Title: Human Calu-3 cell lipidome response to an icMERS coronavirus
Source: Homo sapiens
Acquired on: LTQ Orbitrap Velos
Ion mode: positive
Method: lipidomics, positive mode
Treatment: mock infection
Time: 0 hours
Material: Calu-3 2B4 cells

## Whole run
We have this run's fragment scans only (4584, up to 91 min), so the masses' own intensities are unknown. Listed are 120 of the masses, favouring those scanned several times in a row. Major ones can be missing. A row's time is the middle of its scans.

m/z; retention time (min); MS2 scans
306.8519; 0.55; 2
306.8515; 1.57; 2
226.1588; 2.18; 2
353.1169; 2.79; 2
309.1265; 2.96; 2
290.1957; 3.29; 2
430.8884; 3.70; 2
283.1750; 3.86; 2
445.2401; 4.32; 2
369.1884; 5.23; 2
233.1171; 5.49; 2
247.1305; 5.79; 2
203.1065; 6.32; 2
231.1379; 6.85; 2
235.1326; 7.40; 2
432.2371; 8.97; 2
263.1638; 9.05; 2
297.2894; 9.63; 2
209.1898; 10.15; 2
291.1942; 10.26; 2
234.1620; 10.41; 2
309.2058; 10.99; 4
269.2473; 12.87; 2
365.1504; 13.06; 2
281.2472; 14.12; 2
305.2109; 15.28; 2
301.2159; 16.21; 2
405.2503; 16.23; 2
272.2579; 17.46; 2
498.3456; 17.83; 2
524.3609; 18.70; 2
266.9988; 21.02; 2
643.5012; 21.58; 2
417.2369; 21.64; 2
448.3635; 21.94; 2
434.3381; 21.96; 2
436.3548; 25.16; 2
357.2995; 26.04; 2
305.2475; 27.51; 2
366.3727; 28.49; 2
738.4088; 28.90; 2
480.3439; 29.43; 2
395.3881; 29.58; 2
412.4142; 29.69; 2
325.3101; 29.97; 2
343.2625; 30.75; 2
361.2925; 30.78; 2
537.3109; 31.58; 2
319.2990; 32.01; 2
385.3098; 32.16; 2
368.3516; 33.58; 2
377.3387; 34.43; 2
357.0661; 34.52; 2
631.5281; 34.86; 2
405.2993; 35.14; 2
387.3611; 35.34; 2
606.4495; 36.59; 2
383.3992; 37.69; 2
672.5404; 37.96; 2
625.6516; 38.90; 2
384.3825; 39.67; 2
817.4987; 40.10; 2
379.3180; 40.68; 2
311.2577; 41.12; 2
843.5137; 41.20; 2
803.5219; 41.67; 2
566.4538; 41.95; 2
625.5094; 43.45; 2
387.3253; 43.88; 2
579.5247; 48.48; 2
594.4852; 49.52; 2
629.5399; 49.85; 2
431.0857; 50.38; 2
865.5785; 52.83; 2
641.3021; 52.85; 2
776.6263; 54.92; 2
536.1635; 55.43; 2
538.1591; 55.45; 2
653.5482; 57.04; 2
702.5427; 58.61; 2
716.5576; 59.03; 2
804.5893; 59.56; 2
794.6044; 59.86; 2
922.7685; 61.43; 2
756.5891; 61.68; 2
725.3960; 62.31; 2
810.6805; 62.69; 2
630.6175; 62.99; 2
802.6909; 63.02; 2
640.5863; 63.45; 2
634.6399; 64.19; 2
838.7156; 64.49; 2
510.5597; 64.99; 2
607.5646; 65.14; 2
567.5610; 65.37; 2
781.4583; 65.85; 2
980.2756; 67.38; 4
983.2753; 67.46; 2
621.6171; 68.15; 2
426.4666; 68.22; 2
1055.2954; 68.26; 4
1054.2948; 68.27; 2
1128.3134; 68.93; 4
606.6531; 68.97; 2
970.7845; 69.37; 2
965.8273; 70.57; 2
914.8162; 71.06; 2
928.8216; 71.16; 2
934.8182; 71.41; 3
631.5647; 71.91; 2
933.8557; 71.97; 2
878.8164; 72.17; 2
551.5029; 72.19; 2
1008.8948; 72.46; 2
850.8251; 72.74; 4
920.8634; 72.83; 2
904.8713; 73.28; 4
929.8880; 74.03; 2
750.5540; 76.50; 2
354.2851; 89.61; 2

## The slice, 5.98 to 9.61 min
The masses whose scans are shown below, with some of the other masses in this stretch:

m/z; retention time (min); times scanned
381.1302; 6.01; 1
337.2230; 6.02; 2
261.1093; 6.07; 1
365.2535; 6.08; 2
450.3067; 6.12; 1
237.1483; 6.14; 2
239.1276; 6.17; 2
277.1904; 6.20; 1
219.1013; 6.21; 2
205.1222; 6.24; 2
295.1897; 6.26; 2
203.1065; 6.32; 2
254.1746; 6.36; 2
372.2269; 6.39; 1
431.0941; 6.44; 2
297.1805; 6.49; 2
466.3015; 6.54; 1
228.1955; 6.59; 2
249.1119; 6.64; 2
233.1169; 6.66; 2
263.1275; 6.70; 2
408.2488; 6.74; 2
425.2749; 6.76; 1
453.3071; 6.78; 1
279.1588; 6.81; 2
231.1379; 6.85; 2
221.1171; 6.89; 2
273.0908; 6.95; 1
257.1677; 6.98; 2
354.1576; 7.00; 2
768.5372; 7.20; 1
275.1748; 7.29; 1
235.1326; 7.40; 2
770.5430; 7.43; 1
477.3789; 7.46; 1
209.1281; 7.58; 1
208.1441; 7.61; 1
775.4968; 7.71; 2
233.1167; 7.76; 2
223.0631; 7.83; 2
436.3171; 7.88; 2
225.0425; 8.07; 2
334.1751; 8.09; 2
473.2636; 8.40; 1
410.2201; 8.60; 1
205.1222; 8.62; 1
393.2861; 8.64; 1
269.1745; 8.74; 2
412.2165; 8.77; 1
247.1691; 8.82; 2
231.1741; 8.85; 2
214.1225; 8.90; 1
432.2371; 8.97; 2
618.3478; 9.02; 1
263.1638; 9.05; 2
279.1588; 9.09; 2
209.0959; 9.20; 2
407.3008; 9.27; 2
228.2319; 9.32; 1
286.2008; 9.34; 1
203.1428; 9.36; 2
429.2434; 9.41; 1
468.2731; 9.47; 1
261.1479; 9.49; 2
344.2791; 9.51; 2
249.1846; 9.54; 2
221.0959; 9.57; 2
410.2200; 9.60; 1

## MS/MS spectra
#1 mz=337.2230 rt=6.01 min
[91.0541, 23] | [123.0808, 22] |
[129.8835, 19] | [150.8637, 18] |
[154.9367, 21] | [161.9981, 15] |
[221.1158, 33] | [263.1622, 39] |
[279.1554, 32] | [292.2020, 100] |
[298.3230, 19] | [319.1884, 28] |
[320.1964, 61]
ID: Formula only (level 4): C17H28N4O3, [M+H]+.
Fragment ions:
91.0541: C7H7+
123.0808: C8H11O+
221.1158: C11H15N3O2+•
263.1622: C14H21N3O2+•
292.2020: C16H26N3O2+ (loss of CH3NO)
319.1884: C17H25N3O3+•
320.1964: C17H26N3O3+ (loss of NH3)

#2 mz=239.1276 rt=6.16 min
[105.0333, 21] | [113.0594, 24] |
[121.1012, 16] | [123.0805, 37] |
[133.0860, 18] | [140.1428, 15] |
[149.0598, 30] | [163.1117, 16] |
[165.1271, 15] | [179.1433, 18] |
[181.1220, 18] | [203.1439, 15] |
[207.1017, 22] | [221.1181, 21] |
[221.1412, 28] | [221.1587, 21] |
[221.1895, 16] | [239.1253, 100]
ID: Likely formula C13H18O4 ([M+H]+, ion C13H19O4+). Confidence 0.91.
Fragment ions:
105.0333: C7H5O+
113.0594: C6H9O2+
121.1012: C9H13+
123.0805: C8H11O+
133.0860: C6H13O3+
149.0598: C9H9O2+ (loss of C4H10O2)
163.1117: C11H15O+ (loss of C2H4O3)
165.1271: C11H17O+ (loss of C2H2O3)
181.1220: C11H17O2+ (loss of C2H2O2)
207.1017: C12H15O3+ (loss of CH4O)
221.1181: C13H17O3+ (loss of H2O)
239.1253: C13H19O4+ precursor

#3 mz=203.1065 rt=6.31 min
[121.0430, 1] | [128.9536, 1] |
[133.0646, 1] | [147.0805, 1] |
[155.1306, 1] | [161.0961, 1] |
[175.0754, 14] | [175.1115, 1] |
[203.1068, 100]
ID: Tentative composition C13H15O2+. Another ion of the same compound would help confirm this. Confidence 0.89.
Fragment ions:
133.0646: C9H9O+ (loss of C4H6O)
147.0805: C10H11O+ (loss of C3H4O)
161.0961: C11H13O+ (loss of C2H2O)
175.0754: C11H11O2+ (loss of C2H4)
175.1115: C12H15O+ (loss of CO)
203.1068: C13H15O2+ precursor

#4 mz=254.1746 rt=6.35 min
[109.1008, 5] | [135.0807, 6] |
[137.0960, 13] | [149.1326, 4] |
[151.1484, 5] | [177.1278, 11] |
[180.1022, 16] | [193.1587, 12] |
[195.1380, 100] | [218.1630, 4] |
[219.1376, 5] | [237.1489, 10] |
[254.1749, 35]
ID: The ion is C14H24NO3+. Confidence 0.99.
Fragment ions:
109.1008: C8H13+
135.0807: C9H11O+
137.0960: C9H13O+
149.1326: C11H17+
151.1484: C11H19+
177.1278: C12H17O+ (loss of C2H7NO2)
180.1022: C10H14NO2+ (loss of C4H10O)
193.1587: C13H21O+ (loss of CH3NO2)
195.1380: C12H19O2+ (loss of C2H5NO)
219.1376: C14H19O2+ (loss of H2O + NH3)
237.1489: C14H21O3+ (loss of NH3)
254.1749: C14H24NO3+ precursor

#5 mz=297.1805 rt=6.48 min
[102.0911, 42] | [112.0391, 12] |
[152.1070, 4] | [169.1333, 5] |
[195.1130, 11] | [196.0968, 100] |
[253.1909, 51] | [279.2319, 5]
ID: The ion is C15H25N2O4+. Confidence 0.98.
Fragment ions:
102.0911: C5H12NO+
112.0391: C5H6NO2+
152.1070: C9H14NO+
169.1333: C9H17N2O+
195.1130: C10H15N2O2+
196.0968: C10H14NO3+
253.1909: C14H25N2O2+ (loss of CO2)

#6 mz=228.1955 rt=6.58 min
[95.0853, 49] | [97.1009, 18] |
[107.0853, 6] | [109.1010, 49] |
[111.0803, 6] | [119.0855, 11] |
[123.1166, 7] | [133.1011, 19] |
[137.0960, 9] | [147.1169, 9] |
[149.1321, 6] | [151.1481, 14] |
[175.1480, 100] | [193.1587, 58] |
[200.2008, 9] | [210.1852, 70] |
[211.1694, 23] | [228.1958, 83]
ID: The ion is C13H26NO2+. Confidence 1.00.
Fragment ions:
95.0853: C7H11+
97.1009: C7H13+
107.0853: C8H11+
109.1010: C8H13+
111.0803: C7H11O+
119.0855: C9H11+
123.1166: C9H15+
133.1011: C10H13+
147.1169: C11H15+
149.1321: C11H17+
151.1481: C11H19+ (loss of C2H7NO2)
175.1480: C13H19+ (loss of 2 H2O + NH3)
193.1587: C13H21O+ (loss of H2O + NH3)
200.2008: C12H26NO+ (loss of CO)
210.1852: C13H24NO+ (loss of H2O)
211.1694: C13H23O2+ (loss of NH3)
228.1958: C13H26NO2+ precursor

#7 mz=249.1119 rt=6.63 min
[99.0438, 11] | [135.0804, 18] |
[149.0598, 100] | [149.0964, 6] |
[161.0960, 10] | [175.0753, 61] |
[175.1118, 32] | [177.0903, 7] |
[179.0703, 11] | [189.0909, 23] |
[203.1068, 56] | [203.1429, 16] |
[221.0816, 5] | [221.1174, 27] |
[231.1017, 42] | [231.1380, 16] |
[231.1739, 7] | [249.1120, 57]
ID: The ion is C14H17O4+. Confidence 1.00.
Fragment ions:
99.0438: C5H7O2+
135.0804: C9H11O+
149.0598: C9H9O2+
149.0964: C10H13O+
161.0960: C11H13O+ (loss of C3H4O3)
175.0753: C11H11O2+ (loss of C3H6O2)
175.1118: C12H15O+ (loss of C2H2O3)
177.0903: C11H13O2+ (loss of C3H4O2)
179.0703: C10H11O3+ (loss of C4H6O)
189.0909: C12H13O2+ (loss of C2H4O2)
203.1068: C13H15O2+ (loss of CH2O2)
221.0816: C12H13O4+ (loss of C2H4)
221.1174: C13H17O3+ (loss of CO)
231.1017: C14H15O3+ (loss of H2O)
249.1120: C14H17O4+ precursor

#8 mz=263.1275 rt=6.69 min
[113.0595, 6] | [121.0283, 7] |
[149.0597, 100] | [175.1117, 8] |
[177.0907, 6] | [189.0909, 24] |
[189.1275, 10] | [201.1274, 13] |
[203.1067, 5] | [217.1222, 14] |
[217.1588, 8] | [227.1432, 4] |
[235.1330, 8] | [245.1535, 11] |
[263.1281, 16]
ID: The ion is C15H19O4+. Confidence 1.00.
Fragment ions:
113.0595: C6H9O2+
121.0283: C7H5O2+
149.0597: C9H9O2+
175.1117: C12H15O+ (loss of C3H4O3)
177.0907: C11H13O2+ (loss of C4H6O2)
189.0909: C12H13O2+ (loss of C3H6O2)
189.1275: C13H17O+ (loss of C2H2O3)
201.1274: C14H17O+ (loss of CH2O3)
203.1067: C13H15O2+ (loss of C2H4O2)
217.1222: C14H17O2+ (loss of CH2O2)
235.1330: C14H19O3+ (loss of CO)
263.1281: C15H19O4+ precursor

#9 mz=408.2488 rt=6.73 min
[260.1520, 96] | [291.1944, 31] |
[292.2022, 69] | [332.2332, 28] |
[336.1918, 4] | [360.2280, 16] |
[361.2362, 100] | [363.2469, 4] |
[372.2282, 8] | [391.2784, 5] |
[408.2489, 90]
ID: The ion is best explained as C21H34N3O5+.
Fragment ions:
260.1520: C15H20N2O2+•
291.1944: C18H27O3+
292.2022: C16H26N3O2+
332.2332: C19H30N3O2+ (loss of C2H4O3)
336.1918: C17H26N3O4+ (loss of C4H8O)
360.2280: C20H30N3O3+ (loss of CH4O2)
361.2362: C20H31N3O3+•
372.2282: C21H30N3O3+ (loss of 2 H2O)
408.2489: C21H34N3O5+ precursor

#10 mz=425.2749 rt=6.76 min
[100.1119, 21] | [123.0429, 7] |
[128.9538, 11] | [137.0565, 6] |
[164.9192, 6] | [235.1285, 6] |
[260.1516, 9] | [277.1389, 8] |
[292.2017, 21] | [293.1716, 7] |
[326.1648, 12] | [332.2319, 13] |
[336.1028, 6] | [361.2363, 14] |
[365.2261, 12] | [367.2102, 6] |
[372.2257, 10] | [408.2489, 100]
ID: Precursor loses NH3 to 408.2489. Formula candidates: C21H37N4O5+ 0.82. Under C21H37N4O5+: peaks explained: 408.2489 C21H34N3O5+, 332.2319 C19H30N3O2+, 292.2017 C16H26N3O2+, 235.1285 C9H19N2O5+, 137.0565 C3H9N2O4+, 100.1119 C6H14N+. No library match.

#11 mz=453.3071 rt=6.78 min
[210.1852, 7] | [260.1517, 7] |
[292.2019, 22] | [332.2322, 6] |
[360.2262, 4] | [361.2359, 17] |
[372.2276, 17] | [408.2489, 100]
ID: Precursor loses C2H7N to 408.2489. Formula candidates: C23H41N4O5+ 0.28. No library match.

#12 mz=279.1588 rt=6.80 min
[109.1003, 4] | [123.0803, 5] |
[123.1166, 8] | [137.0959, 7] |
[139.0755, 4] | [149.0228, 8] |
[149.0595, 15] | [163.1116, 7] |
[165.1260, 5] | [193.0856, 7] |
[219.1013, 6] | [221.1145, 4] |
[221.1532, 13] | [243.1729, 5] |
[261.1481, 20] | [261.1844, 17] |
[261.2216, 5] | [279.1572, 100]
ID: The ion is C16H23O4+. Confidence 0.98.
Fragment ions:
109.1003: C8H13+
123.0803: C8H11O+
123.1166: C9H15+
137.0959: C9H13O+
139.0755: C8H11O2+
149.0228: C8H5O3+
149.0595: C9H9O2+
163.1116: C11H15O+
193.0856: C11H13O3+ (loss of C5H10O)
219.1013: C13H15O3+ (loss of C3H8O)
221.1532: C14H21O2+ (loss of C2H2O2)
261.1481: C16H21O3+ (loss of H2O)
279.1572: C16H23O4+ precursor

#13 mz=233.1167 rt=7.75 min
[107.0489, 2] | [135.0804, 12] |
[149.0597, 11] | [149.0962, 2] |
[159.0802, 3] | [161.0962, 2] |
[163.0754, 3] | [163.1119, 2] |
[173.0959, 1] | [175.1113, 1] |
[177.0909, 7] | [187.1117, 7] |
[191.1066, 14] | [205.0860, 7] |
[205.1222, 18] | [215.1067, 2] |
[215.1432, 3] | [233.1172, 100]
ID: The ion is C14H17O3+. Confidence 0.99.
Fragment ions:
107.0489: C7H7O+
135.0804: C9H11O+ (loss of C5H6O2)
149.0597: C9H9O2+ (loss of C5H8O)
149.0962: C10H13O+ (loss of C4H4O2)
159.0802: C11H11O+ (loss of C3H6O2)
161.0962: C11H13O+ (loss of C3H4O2)
163.0754: C10H11O2+ (loss of C4H6O)
163.1119: C11H15O+ (loss of C3H2O2)
173.0959: C12H13O+ (loss of C2H4O2)
175.1113: C12H15O+ (loss of C2H2O2)
177.0909: C11H13O2+ (loss of C3H4O)
187.1117: C13H15O+ (loss of CH2O2)
191.1066: C12H15O2+ (loss of C2H2O)
205.0860: C12H13O3+ (loss of C2H4)
205.1222: C13H17O2+ (loss of CO)
215.1067: C14H15O2+ (loss of H2O)
233.1172: C14H17O3+ precursor

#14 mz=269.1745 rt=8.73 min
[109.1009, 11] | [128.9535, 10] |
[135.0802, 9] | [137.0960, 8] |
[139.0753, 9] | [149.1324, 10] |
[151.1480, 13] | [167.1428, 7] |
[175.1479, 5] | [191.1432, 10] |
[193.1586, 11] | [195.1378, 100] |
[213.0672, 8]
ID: Likely formula C15H24O4 ([M+H]+, ion C15H25O4+). Confidence 0.90.
Fragment ions:
109.1009: C8H13+
135.0802: C9H11O+
137.0960: C9H13O+
139.0753: C8H11O2+
149.1324: C11H17+
151.1480: C11H19+
167.1428: C11H19O+
175.1479: C13H19+ (loss of C2H6O4)
191.1432: C13H19O+ (loss of C2H6O3)
193.1586: C13H21O+ (loss of C2H4O3)
195.1378: C12H19O2+ (loss of C3H6O2)

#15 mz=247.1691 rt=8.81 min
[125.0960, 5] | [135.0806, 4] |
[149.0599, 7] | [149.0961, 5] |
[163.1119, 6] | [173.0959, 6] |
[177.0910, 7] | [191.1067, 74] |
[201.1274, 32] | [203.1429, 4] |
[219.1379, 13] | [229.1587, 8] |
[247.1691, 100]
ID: The ion is C16H23O2+. Confidence 1.00.
Fragment ions:
125.0960: C8H13O+
135.0806: C9H11O+
149.0599: C9H9O2+ (loss of C7H14)
149.0961: C10H13O+ (loss of C6H10O)
163.1119: C11H15O+ (loss of C5H8O)
173.0959: C12H13O+ (loss of C4H10O)
177.0910: C11H13O2+ (loss of C5H10)
191.1067: C12H15O2+ (loss of C4H8)
201.1274: C14H17O+ (loss of C2H6O)
203.1429: C14H19O+ (loss of C2H4O)
219.1379: C14H19O2+ (loss of C2H4)
229.1587: C16H21O+ (loss of H2O)
247.1691: C16H23O2+ precursor

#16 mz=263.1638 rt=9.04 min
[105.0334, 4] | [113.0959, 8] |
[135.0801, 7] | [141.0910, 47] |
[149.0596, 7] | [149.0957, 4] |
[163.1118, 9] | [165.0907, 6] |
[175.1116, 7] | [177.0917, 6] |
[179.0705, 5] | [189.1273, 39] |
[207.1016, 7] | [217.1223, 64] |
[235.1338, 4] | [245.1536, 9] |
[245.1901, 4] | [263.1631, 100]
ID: Likely formula C16H22O3 ([M+H]+, ion C16H23O3+). Confidence 0.89.
Fragment ions:
105.0334: C7H5O+
113.0959: C7H13O+
135.0801: C9H11O+
141.0910: C8H13O2+
149.0596: C9H9O2+
149.0957: C10H13O+
163.1118: C11H15O+
165.0907: C10H13O2+ (loss of C6H10O)
175.1116: C12H15O+ (loss of C4H8O2)
177.0917: C11H13O2+ (loss of C5H10O)
179.0705: C10H11O3+ (loss of C6H12)
189.1273: C13H17O+ (loss of C3H6O2)
207.1016: C12H15O3+ (loss of C4H8)
217.1223: C14H17O2+ (loss of C2H6O)
235.1338: C14H19O3+ (loss of C2H4)
245.1536: C16H21O2+ (loss of H2O)
263.1631: C16H23O3+ precursor

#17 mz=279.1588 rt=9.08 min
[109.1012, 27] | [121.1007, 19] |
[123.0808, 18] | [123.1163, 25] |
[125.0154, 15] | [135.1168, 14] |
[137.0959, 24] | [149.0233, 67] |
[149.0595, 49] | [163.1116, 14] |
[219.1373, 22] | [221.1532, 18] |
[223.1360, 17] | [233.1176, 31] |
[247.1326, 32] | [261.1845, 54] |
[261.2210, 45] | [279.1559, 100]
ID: The ion is C16H23O4+. Confidence 0.97.
Fragment ions:
109.1012: C8H13+
121.1007: C9H13+
123.0808: C8H11O+
123.1163: C9H15+
135.1168: C10H15+
137.0959: C9H13O+
149.0233: C8H5O3+
149.0595: C9H9O2+
163.1116: C11H15O+
219.1373: C14H19O2+ (loss of C2H4O2)
221.1532: C14H21O2+ (loss of C2H2O2)
233.1176: C14H17O3+ (loss of C2H6O)
247.1326: C15H19O3+ (loss of CH4O)
279.1559: C16H23O4+ precursor

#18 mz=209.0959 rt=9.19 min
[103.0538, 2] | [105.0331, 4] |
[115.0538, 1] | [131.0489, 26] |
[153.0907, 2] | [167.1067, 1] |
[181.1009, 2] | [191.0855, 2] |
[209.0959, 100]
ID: Likely formula C15H12O ([M+H]+, ion C15H13O+). Confidence 0.98.
Ranked candidates for C15H12O [M+H]+:
Chalcone, O=C(C=Cc1ccccc1)c1ccccc1, p=0.48
something else, p=0.52
Fragment ions:
103.0538: C8H7+
105.0331: C7H5O+
115.0538: C9H7+ (loss of C6H6O)
131.0489: C9H7O+ (loss of C6H6)
181.1009: C14H13+ (loss of CO)
191.0855: C15H11+ (loss of H2O)
209.0959: C15H13O+ precursor

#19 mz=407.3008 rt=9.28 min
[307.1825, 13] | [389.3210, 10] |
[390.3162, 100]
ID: Tentative composition C22H39N4O3+. A better scan would help confirm this. Some main peaks are unassigned, so the spectrum may be mixed.

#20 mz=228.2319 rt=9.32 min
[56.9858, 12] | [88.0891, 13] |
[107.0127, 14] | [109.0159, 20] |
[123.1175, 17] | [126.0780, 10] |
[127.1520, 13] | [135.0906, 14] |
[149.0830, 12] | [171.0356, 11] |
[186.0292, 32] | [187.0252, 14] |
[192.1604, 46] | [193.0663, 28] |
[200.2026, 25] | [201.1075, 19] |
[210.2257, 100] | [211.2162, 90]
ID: Tentative composition C14H30NO+. Some main peaks are unassigned, so the spectrum may be mixed.

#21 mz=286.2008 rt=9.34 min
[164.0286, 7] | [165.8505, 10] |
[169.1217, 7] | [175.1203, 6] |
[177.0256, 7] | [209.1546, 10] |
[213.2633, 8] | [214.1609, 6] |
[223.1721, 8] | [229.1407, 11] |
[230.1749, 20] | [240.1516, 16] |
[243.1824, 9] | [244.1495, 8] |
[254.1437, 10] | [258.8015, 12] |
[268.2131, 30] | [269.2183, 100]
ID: Tentative composition C15H28NO4+. Some main peaks are unassigned, so the spectrum may be mixed.

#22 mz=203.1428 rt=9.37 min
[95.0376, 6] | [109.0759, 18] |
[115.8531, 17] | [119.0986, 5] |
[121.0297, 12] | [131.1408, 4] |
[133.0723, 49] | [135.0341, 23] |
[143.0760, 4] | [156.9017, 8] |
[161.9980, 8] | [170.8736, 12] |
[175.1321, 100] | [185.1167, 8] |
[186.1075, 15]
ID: The ion is C14H19O+. A better scan would help confirm this. Some main peaks are unassigned, so the spectrum may be mixed.

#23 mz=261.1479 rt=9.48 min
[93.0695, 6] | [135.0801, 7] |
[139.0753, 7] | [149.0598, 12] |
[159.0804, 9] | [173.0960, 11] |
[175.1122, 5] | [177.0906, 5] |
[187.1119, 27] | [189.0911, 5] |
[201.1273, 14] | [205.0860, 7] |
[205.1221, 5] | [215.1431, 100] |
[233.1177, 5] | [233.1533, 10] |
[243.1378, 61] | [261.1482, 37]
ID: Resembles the [M+H-H2O]+ spectrum of parthenolide (C=C1C(=O)OC2C1CCC(C)=CCCC1(C)OC21, m/z 231.1380); the precursor differs by +CH2O. 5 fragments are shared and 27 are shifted. That gives C16H21O3+. The scaffold is a hypothesis.
Fragment ions:
93.0695: C7H9+
135.0801: C9H11O+
149.0598: C9H9O2+
159.0804: C11H11O+
173.0960: C12H13O+ (loss of C4H8O2)
175.1122: C12H15O+ (loss of C4H6O2)
177.0906: C11H13O2+ (loss of C5H8O)
187.1119: C13H15O+ (loss of C3H6O2)
189.0911: C12H13O2+ (loss of C4H8O)
201.1273: C14H17O+ (loss of C2H4O2)
205.0860: C12H13O3+ (loss of C4H8)
205.1221: C13H17O2+ (loss of C3H4O)
215.1431: C15H19O+ (loss of CH2O2)
233.1177: C14H17O3+ (loss of C2H4)
233.1533: C15H21O2+ (loss of CO)
243.1378: C16H19O2+ (loss of H2O)
261.1482: C16H21O3+ precursor

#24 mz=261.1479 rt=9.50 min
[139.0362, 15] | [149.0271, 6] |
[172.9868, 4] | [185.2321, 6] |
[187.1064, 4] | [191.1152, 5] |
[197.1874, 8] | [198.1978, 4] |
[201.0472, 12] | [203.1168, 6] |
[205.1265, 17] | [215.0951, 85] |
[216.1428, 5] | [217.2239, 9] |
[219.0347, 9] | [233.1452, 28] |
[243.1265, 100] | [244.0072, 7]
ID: The ion is C16H21O3+. A better scan would help confirm this. Some main peaks are unassigned, so the spectrum may be mixed.

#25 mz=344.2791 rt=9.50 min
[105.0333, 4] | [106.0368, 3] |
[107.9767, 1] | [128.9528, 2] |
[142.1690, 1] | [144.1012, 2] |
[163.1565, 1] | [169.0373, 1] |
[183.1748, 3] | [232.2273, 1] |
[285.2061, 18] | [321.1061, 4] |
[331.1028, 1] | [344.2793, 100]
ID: The ion is C19H38NO4+. Confidence 0.96.
Fragment ions:
105.0333: C7H5O+
144.1012: C7H14NO2+
183.1748: C12H23O+
232.2273: C13H30NO2+
285.2061: C16H29O4+ (loss of C3H9N)
344.2793: C19H38NO4+ precursor

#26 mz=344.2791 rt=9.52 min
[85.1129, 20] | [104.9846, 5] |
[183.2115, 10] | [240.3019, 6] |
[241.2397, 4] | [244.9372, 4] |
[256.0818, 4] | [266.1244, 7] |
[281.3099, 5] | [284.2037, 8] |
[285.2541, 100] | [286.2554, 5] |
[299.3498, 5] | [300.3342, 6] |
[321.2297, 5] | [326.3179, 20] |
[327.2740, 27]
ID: Tentative composition C19H38NO4+. Some main peaks are unassigned, so the spectrum may be mixed.

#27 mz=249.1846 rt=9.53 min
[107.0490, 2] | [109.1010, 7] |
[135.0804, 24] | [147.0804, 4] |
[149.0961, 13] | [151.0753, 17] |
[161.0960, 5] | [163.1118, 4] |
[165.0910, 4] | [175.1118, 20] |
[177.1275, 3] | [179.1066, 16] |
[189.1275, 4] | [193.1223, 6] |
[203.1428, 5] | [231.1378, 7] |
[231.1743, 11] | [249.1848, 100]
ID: The ion is C16H25O2+. Confidence 1.00.
Fragment ions:
107.0490: C7H7O+
109.1010: C8H13+
135.0804: C9H11O+
147.0804: C10H11O+
149.0961: C10H13O+
151.0753: C9H11O2+ (loss of C7H14)
161.0960: C11H13O+ (loss of C5H12O)
163.1118: C11H15O+ (loss of C5H10O)
165.0910: C10H13O2+ (loss of C6H12)
175.1118: C12H15O+ (loss of C4H10O)
177.1275: C12H17O+ (loss of C4H8O)
179.1066: C11H15O2+ (loss of C5H10)
189.1275: C13H17O+ (loss of C3H8O)
193.1223: C12H17O2+ (loss of C4H8)
203.1428: C14H19O+ (loss of C2H6O)
231.1743: C16H23O+ (loss of H2O)
249.1848: C16H25O2+ precursor

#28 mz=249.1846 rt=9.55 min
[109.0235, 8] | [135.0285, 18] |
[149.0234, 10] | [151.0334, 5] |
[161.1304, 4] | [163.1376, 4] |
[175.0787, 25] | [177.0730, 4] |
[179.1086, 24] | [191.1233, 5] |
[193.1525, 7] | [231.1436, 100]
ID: Tentative composition C16H25O2+. Another ion of the same compound would help confirm this. Some main peaks are unassigned, so the spectrum may be mixed.

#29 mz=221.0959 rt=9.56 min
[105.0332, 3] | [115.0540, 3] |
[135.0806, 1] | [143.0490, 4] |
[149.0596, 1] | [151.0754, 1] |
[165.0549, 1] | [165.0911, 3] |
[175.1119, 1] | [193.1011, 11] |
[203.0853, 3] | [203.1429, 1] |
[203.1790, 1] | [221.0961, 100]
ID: The ion is C16H13O+. Confidence 1.00.
Fragment ions:
105.0332: C7H5O+
115.0540: C9H7+
143.0490: C10H7O+ (loss of C6H6)
193.1011: C15H13+ (loss of CO)
203.0853: C16H11+ (loss of H2O)
221.0961: C16H13O+ precursor

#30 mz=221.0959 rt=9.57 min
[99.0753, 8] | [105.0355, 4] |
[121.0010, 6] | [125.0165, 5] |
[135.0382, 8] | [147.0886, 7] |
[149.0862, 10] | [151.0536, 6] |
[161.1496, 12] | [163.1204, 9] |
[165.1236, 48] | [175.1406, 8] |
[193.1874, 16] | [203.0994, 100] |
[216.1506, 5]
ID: The ion is C16H13O+. A better scan would help confirm this. Some main peaks are unassigned, so the spectrum may be mixed.

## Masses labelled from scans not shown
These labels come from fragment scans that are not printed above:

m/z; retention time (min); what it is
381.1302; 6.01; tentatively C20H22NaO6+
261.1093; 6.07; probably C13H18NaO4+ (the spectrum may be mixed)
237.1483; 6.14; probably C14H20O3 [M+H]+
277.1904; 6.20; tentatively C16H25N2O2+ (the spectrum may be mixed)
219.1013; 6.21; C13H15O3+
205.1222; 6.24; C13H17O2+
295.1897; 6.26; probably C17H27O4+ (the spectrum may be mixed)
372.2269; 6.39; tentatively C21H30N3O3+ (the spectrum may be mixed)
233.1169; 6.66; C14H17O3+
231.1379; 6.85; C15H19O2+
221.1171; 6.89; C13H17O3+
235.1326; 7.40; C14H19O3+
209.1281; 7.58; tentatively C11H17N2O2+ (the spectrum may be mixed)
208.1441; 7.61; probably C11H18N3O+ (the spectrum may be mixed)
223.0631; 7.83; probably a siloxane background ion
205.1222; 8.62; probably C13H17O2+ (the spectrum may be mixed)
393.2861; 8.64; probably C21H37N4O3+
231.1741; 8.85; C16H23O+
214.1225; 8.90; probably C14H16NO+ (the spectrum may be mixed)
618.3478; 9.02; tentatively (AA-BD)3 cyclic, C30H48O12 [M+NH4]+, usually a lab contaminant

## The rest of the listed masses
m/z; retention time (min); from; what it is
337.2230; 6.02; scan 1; probably C17H28N4O3 [M+H]+
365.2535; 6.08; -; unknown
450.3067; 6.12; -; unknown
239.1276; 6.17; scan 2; probably C13H18O4 [M+H]+
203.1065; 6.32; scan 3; tentatively C13H15O2+
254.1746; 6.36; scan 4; C14H24NO3+
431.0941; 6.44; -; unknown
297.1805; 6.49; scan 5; C15H25N2O4+
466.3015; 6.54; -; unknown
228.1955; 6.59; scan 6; C13H26NO2+
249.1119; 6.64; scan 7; C14H17O4+
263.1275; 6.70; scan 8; C15H19O4+
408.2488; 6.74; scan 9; C21H34N3O5+
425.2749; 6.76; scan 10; unknown
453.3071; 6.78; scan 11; unknown
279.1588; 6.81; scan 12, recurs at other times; C16H23O4+ (perhaps background, or a peak's tail)
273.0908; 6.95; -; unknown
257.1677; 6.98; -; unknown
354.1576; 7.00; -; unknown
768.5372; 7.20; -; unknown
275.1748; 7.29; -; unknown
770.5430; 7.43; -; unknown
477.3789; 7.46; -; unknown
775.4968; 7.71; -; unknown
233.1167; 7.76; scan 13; C14H17O3+
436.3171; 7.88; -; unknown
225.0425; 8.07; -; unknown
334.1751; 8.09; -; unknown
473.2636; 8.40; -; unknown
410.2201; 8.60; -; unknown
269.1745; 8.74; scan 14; probably C15H24O4 [M+H]+
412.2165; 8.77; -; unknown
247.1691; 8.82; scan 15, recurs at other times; C16H23O2+ (perhaps background, or a peak's tail)
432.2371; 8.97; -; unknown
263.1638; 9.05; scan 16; probably C16H22O3 [M+H]+
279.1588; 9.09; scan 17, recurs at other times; C16H23O4+ (perhaps background, or a peak's tail)
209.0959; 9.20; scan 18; probably C15H12O [M+H]+
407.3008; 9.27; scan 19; tentatively C22H39N4O3+ (the spectrum may be mixed)
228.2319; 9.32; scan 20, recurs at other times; tentatively C14H30NO+ (the spectrum may be mixed) (perhaps background, or a peak's tail)
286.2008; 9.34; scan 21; tentatively C15H28NO4+ (the spectrum may be mixed)
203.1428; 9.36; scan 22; probably C14H19O+ (the spectrum may be mixed)
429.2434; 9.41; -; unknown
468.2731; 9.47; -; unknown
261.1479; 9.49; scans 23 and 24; C16H21O3+
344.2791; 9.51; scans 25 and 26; C19H38NO4+
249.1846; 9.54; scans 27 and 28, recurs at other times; C16H25O2+ (perhaps background, or a peak's tail)
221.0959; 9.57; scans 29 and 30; C16H13O+
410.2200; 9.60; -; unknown